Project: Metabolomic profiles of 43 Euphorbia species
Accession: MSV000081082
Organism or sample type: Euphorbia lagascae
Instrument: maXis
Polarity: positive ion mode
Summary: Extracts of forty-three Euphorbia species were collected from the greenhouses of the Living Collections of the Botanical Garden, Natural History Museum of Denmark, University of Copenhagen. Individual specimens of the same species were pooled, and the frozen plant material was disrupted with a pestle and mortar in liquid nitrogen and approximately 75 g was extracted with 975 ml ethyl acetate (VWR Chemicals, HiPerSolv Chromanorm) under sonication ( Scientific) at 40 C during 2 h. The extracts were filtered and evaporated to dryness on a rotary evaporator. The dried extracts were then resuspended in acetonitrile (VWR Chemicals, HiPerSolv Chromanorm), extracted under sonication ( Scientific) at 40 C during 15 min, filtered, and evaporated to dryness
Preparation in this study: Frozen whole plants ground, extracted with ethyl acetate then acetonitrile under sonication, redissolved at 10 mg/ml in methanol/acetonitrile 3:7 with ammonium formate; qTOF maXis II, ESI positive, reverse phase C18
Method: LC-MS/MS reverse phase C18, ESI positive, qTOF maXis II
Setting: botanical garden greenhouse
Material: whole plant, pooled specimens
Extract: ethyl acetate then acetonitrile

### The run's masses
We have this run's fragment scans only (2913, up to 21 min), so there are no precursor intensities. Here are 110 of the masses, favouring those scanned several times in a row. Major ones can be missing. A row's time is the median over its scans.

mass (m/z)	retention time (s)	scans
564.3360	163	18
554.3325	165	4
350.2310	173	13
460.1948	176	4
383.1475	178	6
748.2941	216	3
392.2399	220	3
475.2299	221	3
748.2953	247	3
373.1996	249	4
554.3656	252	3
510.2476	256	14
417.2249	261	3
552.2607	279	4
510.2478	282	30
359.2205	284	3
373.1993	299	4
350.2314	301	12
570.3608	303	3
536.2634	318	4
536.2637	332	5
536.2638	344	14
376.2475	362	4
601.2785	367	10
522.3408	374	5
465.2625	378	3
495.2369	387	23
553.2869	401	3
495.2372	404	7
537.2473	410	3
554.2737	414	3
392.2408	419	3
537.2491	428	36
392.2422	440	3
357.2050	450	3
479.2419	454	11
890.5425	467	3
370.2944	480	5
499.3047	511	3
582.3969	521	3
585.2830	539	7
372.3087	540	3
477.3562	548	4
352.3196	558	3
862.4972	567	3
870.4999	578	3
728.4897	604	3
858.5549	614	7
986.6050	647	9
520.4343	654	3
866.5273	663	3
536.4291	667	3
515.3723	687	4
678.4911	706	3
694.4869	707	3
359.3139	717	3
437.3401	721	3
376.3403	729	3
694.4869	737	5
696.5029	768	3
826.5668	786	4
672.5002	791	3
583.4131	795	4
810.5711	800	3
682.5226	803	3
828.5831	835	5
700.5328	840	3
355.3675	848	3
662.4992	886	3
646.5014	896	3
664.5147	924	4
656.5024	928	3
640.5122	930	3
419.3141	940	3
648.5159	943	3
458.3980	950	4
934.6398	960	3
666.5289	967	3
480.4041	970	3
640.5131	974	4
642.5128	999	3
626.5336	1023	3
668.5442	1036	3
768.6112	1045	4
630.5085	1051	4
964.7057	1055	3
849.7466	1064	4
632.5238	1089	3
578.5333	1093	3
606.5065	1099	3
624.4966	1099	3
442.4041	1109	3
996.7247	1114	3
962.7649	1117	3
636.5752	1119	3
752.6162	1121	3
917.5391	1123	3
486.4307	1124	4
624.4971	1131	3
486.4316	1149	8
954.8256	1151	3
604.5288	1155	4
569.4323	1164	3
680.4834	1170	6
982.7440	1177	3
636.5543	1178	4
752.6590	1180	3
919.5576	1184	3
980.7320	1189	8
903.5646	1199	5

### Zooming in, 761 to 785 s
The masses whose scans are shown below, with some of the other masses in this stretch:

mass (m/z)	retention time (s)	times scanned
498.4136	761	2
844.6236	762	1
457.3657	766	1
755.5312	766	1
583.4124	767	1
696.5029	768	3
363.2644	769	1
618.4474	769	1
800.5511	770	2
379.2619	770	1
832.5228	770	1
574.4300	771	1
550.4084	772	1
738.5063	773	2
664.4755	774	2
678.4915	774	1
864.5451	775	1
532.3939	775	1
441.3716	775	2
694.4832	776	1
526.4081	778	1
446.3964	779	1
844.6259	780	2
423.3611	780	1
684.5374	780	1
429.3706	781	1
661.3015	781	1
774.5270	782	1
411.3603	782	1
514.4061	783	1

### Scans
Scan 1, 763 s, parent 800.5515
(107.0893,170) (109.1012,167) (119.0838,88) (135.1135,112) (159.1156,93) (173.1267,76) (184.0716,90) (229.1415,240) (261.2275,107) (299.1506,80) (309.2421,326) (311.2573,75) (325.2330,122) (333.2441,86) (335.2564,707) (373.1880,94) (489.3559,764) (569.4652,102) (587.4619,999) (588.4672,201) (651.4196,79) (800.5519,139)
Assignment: By mass alone: 159.1156 C12H15+, 119.0838 C9H11+, 109.1012 C8H13+. Formula: undetermined. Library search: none.

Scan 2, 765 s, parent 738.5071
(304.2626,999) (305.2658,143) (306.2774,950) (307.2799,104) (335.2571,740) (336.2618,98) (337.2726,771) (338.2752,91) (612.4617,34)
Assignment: Ion C41H73NO8P+, likely [M+H]+ of C41H72NO8P; structure open. Likely class: Glycerophospholipids.
Peak assignments:
304.2626 = C20H34NO+
306.2774 = C20H36NO+
335.2571 = C21H35O3+
337.2726 = C21H37O3+

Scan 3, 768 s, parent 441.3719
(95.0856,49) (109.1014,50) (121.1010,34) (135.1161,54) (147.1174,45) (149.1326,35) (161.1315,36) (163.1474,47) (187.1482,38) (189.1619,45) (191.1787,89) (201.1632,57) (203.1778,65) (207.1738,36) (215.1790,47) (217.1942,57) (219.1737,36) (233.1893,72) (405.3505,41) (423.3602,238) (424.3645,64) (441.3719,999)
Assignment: Composition C30H49O2+; not identified further. Likely class: Prenol lipids.
Peak assignments:
95.0856 = C7H11+
163.1474 = C12H19+
189.1619 = C14H21+
191.1787 = C14H23+
201.1632 = C15H21+
203.1778 = C15H23+
207.1738 = C14H23O+
215.1790 = C16H23+
217.1942 = C16H25+
219.1737 = C15H23O+
233.1893 = C16H25O+
405.3505 = C30H45+ (2 H2O lost)
423.3602 = C30H47O+ (H2O lost)
441.3719 = C30H49O2+ precursor

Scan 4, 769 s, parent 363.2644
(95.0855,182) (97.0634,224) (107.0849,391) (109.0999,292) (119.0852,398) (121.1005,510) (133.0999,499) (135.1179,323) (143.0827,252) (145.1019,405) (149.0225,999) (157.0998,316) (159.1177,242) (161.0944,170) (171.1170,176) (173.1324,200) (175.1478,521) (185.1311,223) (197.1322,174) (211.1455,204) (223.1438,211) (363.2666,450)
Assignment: By mass alone: 157.0998 C12H13+, 119.0852 C9H11+, 109.0999 C8H13+, 107.0849 C8H11+, 95.0855 C7H11+. Formula: undetermined. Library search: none.

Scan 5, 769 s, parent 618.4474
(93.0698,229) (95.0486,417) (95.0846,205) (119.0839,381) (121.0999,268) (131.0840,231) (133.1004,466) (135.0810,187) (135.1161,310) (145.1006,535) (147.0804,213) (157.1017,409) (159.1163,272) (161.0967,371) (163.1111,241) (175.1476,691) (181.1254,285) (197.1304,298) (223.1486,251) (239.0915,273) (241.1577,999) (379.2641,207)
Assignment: Ion formula probably C40H60NO4+. Another ion of the same compound would help confirm this.
Peak assignments:
93.0698 = C7H9+
95.0486 = C6H7O+
95.0846 = C7H11+
119.0839 = C9H11+
131.0840 = C10H11+
145.1006 = C11H13+
159.1163 = C12H15+
163.1111 = C11H15O+
175.1476 = C13H19+
197.1304 = C15H17+
239.0915 = C15H13NO2+•
241.1577 = C17H21O+

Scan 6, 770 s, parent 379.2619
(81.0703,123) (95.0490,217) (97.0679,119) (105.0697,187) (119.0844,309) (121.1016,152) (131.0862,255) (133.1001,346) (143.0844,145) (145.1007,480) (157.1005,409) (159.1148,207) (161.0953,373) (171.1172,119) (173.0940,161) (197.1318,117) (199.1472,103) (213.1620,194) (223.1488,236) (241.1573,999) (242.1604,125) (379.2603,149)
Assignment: Composition C26H35O2+; not identified further. Likely class: Prenol lipids.
Peak assignments:
95.0490 = C6H7O+
105.0697 = C8H9+
119.0844 = C9H11+
143.0844 = C11H11+
145.1007 = C11H13+
157.1005 = C12H13+
159.1148 = C12H15+
161.0953 = C11H13O+
173.0940 = C12H13O+
197.1318 = C15H17+ (C11H18O2 lost)
199.1472 = C15H19+ (C11H16O2 lost)
213.1620 = C16H21+ (C10H14O2 lost)
241.1573 = C17H21O+ (C9H14O lost)
379.2603 = C26H35O2+ precursor

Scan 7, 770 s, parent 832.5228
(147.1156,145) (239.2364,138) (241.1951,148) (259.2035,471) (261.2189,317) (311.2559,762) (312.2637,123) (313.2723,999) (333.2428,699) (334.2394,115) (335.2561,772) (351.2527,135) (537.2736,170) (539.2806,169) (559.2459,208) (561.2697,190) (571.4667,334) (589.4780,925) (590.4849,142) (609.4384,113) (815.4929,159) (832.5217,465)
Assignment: [M+NH4]+ of SQDG 16:1_18:3, C43H74O12S (rule-based lipid annotation). Chain lengths come from the fragments; sn-positions and double-bond positions are open.
Peak assignments:
239.2364 = C16H31O+
259.2035 = C18H27O+
261.2189 = C18H29O+
311.2559 = C19H35O3+
313.2723 = C19H37O3+
333.2428 = C18H37O3S+
334.2394 = C17H36NO3S+
335.2561 = C21H35O3+
351.2527 = C18H39O4S+
537.2736 = C24H43NO12+•
539.2806 = C28H43O10+
561.2697 = C27H45O10S+
571.4667 = C37H63O4+
815.4929 = C43H75O12S+ (NH3 lost)
832.5217 = C43H78NO12S+ precursor

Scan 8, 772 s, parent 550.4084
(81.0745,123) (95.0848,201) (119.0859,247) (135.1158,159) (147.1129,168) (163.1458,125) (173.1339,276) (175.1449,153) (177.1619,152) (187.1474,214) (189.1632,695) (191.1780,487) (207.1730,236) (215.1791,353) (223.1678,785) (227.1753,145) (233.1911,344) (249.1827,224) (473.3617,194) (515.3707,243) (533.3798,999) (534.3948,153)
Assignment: Ion C32H56NO6+, likely [M+NH4]+ of C32H52O6; structure open.
Peak assignments:
95.0848 = C7H11+
177.1619 = C13H21+
187.1474 = C14H19+
189.1632 = C14H21+
191.1780 = C14H23+
207.1730 = C14H23O+
223.1678 = C14H23O2+
249.1827 = C16H25O2+
515.3707 = C32H51O5+ (H2O + NH3 lost)
533.3798 = C32H53O6+ (NH3 lost)

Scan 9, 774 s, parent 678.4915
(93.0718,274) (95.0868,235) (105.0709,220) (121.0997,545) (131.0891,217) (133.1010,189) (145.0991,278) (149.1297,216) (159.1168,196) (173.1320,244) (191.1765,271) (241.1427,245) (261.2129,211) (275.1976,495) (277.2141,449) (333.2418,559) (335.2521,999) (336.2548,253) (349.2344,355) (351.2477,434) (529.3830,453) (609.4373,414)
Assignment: Ion formula probably C39H68NO8+.
Peak assignments:
145.0991 = C11H13+
173.1320 = C13H17+
241.1427 = C13H21O4+
275.1976 = C18H27O2+
277.2141 = C18H29O2+
333.2418 = C24H31N+•
349.2344 = C21H33O4+
529.3830 = C33H53O5+ (C6H15NO3 lost)
609.4373 = C38H59NO5+•

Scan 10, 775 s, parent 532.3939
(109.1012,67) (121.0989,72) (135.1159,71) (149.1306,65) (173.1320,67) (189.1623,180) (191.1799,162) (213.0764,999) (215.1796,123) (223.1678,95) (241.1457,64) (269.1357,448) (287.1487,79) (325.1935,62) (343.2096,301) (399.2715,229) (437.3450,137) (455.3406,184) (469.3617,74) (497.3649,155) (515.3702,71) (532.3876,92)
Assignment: By mass alone: 173.1320 C13H17+, 109.1012 C8H13+. Formula: undetermined. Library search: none.

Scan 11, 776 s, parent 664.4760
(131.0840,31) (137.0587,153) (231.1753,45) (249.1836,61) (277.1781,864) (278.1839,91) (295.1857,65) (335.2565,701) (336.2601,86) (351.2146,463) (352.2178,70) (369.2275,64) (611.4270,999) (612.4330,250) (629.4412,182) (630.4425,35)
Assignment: Ion C38H66NO8+, likely [M+NH4]+ of C38H62O8; structure open.
Peak assignments:
137.0587 = C8H9O2+
249.1836 = C16H25O2+
277.1781 = C17H25O3+
335.2565 = C21H35O3+
351.2146 = C20H31O5+
611.4270 = C38H59O6+ (2 H2O + NH3 lost)

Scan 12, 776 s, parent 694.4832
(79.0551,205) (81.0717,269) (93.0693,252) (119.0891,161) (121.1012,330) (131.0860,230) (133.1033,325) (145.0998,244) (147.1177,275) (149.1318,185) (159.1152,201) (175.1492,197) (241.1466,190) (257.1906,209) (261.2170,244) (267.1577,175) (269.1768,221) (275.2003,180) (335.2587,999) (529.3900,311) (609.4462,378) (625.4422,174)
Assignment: By mass alone: 159.1152 C12H15+, 145.0998 C11H13+, 93.0693 C7H9+. Formula: undetermined. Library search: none.

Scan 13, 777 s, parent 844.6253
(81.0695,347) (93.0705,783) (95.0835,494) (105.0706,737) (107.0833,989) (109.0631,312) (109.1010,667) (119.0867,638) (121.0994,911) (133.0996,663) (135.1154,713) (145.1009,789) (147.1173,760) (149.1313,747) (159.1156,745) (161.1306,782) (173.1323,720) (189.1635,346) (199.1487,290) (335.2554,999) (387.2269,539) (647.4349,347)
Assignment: By mass alone: 159.1156 C12H15+, 145.1009 C11H13+, 109.1010 C8H13+, 81.0695 C6H9+. Formula: undetermined. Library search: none.

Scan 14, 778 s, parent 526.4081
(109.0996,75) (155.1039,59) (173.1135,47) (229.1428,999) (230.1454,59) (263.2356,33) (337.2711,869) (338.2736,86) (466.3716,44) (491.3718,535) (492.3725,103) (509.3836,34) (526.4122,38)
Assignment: Ion C30H56NO6+, likely [M+NH4]+ of C30H52O6; structure open. Likely class: Glycerolipids.
Peak assignments:
109.0996 = C8H13+
229.1428 = C12H21O4+
337.2711 = C21H37O3+ (C9H19NO3 lost)
491.3718 = C30H51O5+ (H2O + NH3 lost)
526.4122 = C30H56NO6+ precursor

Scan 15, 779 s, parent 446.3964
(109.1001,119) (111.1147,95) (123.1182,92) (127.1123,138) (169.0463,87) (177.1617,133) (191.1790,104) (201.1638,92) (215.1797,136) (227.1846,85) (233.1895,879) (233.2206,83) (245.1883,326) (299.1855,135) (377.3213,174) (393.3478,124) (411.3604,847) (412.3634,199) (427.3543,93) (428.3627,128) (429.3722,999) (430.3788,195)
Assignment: Ion C29H52NO2+, likely [M+NH4]+ of C29H48O2; structure open. Likely class: Steroids and steroid derivatives.
Peak assignments:
109.1001 = C8H13+
177.1617 = C13H21+
191.1790 = C14H23+
233.1895 = C16H25O+
245.1883 = C17H25O+
393.3478 = C29H45+ (2 H2O + NH3 lost)
411.3604 = C29H47O+ (H2O + NH3 lost)
428.3627 = C29H48O2+•
430.3788 = C29H50O2+•

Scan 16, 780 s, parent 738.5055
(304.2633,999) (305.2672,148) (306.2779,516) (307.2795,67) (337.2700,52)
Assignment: Composition C41H73NO8P+; not identified further.

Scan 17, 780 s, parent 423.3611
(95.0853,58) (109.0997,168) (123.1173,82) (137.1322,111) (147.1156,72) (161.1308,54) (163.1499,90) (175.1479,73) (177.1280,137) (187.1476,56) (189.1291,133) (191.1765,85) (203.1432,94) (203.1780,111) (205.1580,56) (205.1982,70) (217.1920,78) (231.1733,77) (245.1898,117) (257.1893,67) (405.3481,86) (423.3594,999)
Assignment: Composition C30H47O+; not identified further.

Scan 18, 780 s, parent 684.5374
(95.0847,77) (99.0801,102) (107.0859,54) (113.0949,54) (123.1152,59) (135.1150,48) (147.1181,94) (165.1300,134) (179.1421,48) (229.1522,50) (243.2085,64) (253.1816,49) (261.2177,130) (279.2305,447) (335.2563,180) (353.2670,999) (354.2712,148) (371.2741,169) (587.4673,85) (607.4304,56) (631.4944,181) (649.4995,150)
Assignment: Mass differences fit H2O + NH3 to 649.4995. By mass alone: 123.1152 C9H15+, 99.0801 C6H11O+, 95.0847 C7H11+. Formula: undetermined. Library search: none.

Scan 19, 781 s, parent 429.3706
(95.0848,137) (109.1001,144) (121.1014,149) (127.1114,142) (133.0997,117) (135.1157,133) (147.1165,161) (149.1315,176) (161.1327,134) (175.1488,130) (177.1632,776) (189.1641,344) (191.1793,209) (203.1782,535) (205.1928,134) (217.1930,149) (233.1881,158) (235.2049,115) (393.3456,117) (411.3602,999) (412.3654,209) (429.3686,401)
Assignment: Composition C29H49O2+; not identified further.
Peak assignments:
95.0848 = C7H11+
109.1001 = C8H13+
127.1114 = C8H15O+
177.1632 = C13H21+
203.1782 = C15H23+
205.1928 = C15H25+
217.1930 = C16H25+
233.1881 = C16H25O+ (C13H24O lost)
235.2049 = C16H27O+ (C13H22O lost)
411.3602 = C29H47O+ (H2O lost)
429.3686 = C29H49O2+ precursor

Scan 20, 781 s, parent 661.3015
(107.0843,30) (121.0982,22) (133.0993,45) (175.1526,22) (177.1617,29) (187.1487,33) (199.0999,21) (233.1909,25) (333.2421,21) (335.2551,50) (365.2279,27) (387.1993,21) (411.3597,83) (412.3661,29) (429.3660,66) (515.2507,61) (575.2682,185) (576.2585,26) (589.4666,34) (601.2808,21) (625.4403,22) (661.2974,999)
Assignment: By mass alone: 107.0843 C8H11+. Formula: undetermined. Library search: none.

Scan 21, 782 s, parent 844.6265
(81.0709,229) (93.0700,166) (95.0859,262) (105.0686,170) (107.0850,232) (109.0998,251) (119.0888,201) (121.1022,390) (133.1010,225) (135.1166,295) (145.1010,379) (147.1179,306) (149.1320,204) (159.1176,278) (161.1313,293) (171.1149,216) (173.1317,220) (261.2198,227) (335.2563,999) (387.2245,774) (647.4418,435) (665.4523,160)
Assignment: By mass alone: 173.1317 C13H17+, 171.1149 C13H15+, 109.0998 C8H13+, 107.0850 C8H11+, 105.0686 C8H9+, 93.0700 C7H9+. Formula: undetermined. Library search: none.

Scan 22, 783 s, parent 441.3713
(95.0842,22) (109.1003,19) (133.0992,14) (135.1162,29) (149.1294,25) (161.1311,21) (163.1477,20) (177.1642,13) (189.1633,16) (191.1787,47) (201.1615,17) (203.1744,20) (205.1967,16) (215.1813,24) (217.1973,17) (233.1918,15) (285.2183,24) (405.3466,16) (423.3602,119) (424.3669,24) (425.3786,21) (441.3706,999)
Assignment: Composition C30H49O2+; not identified further. Likely class: Prenol lipids.
Peak assignments:
95.0842 = C7H11+
109.1003 = C8H13+
163.1477 = C12H19+
189.1633 = C14H21+
191.1787 = C14H23+
201.1615 = C15H21+
285.2183 = C20H29O+ (C10H20O lost)
405.3466 = C30H45+ (2 H2O lost)
423.3602 = C30H47O+ (H2O lost)
424.3669 = C30H48O+•
441.3706 = C30H49O2+ precursor

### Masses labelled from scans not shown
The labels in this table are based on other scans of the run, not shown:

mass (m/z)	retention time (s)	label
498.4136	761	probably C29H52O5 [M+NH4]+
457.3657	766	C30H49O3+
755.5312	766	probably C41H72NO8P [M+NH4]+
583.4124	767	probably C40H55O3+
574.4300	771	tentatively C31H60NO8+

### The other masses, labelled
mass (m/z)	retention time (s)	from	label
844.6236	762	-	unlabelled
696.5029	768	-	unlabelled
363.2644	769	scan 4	unlabelled
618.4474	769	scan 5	tentatively C40H60NO4+
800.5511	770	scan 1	unlabelled
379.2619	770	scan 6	C26H35O2+
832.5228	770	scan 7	SQDG 16:1_18:3, C43H74O12S [M+NH4]+
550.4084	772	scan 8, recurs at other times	probably C32H52O6 [M+NH4]+ (perhaps background, or a peak's tail)
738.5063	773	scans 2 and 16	probably C41H72NO8P [M+H]+
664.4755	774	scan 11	probably C38H62O8 [M+NH4]+
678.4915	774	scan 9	tentatively C39H68NO8+
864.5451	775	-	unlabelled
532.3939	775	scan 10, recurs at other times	unlabelled (perhaps background, or a peak's tail)
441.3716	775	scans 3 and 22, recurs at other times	C30H49O2+ (perhaps background, or a peak's tail)
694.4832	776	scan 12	unlabelled
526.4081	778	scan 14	probably C30H52O6 [M+NH4]+
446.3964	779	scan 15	probably C29H48O2 [M+NH4]+
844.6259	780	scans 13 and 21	unlabelled
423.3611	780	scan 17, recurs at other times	probably C30H47O+ (perhaps background, or a peak's tail)
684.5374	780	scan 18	unlabelled
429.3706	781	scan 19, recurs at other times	C29H49O2+ (perhaps background, or a peak's tail)
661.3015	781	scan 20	unlabelled
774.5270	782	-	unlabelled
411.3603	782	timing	probably [M+H-H2O]+ of the molecule that gives 446.3964 (C29H48O2)
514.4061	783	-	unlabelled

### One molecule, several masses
- At 779 s, 2 masses probably come from one molecule, C29H48O2: 446.3964 [M+NH4]+ and 411.3603 [M+H-H2O]+.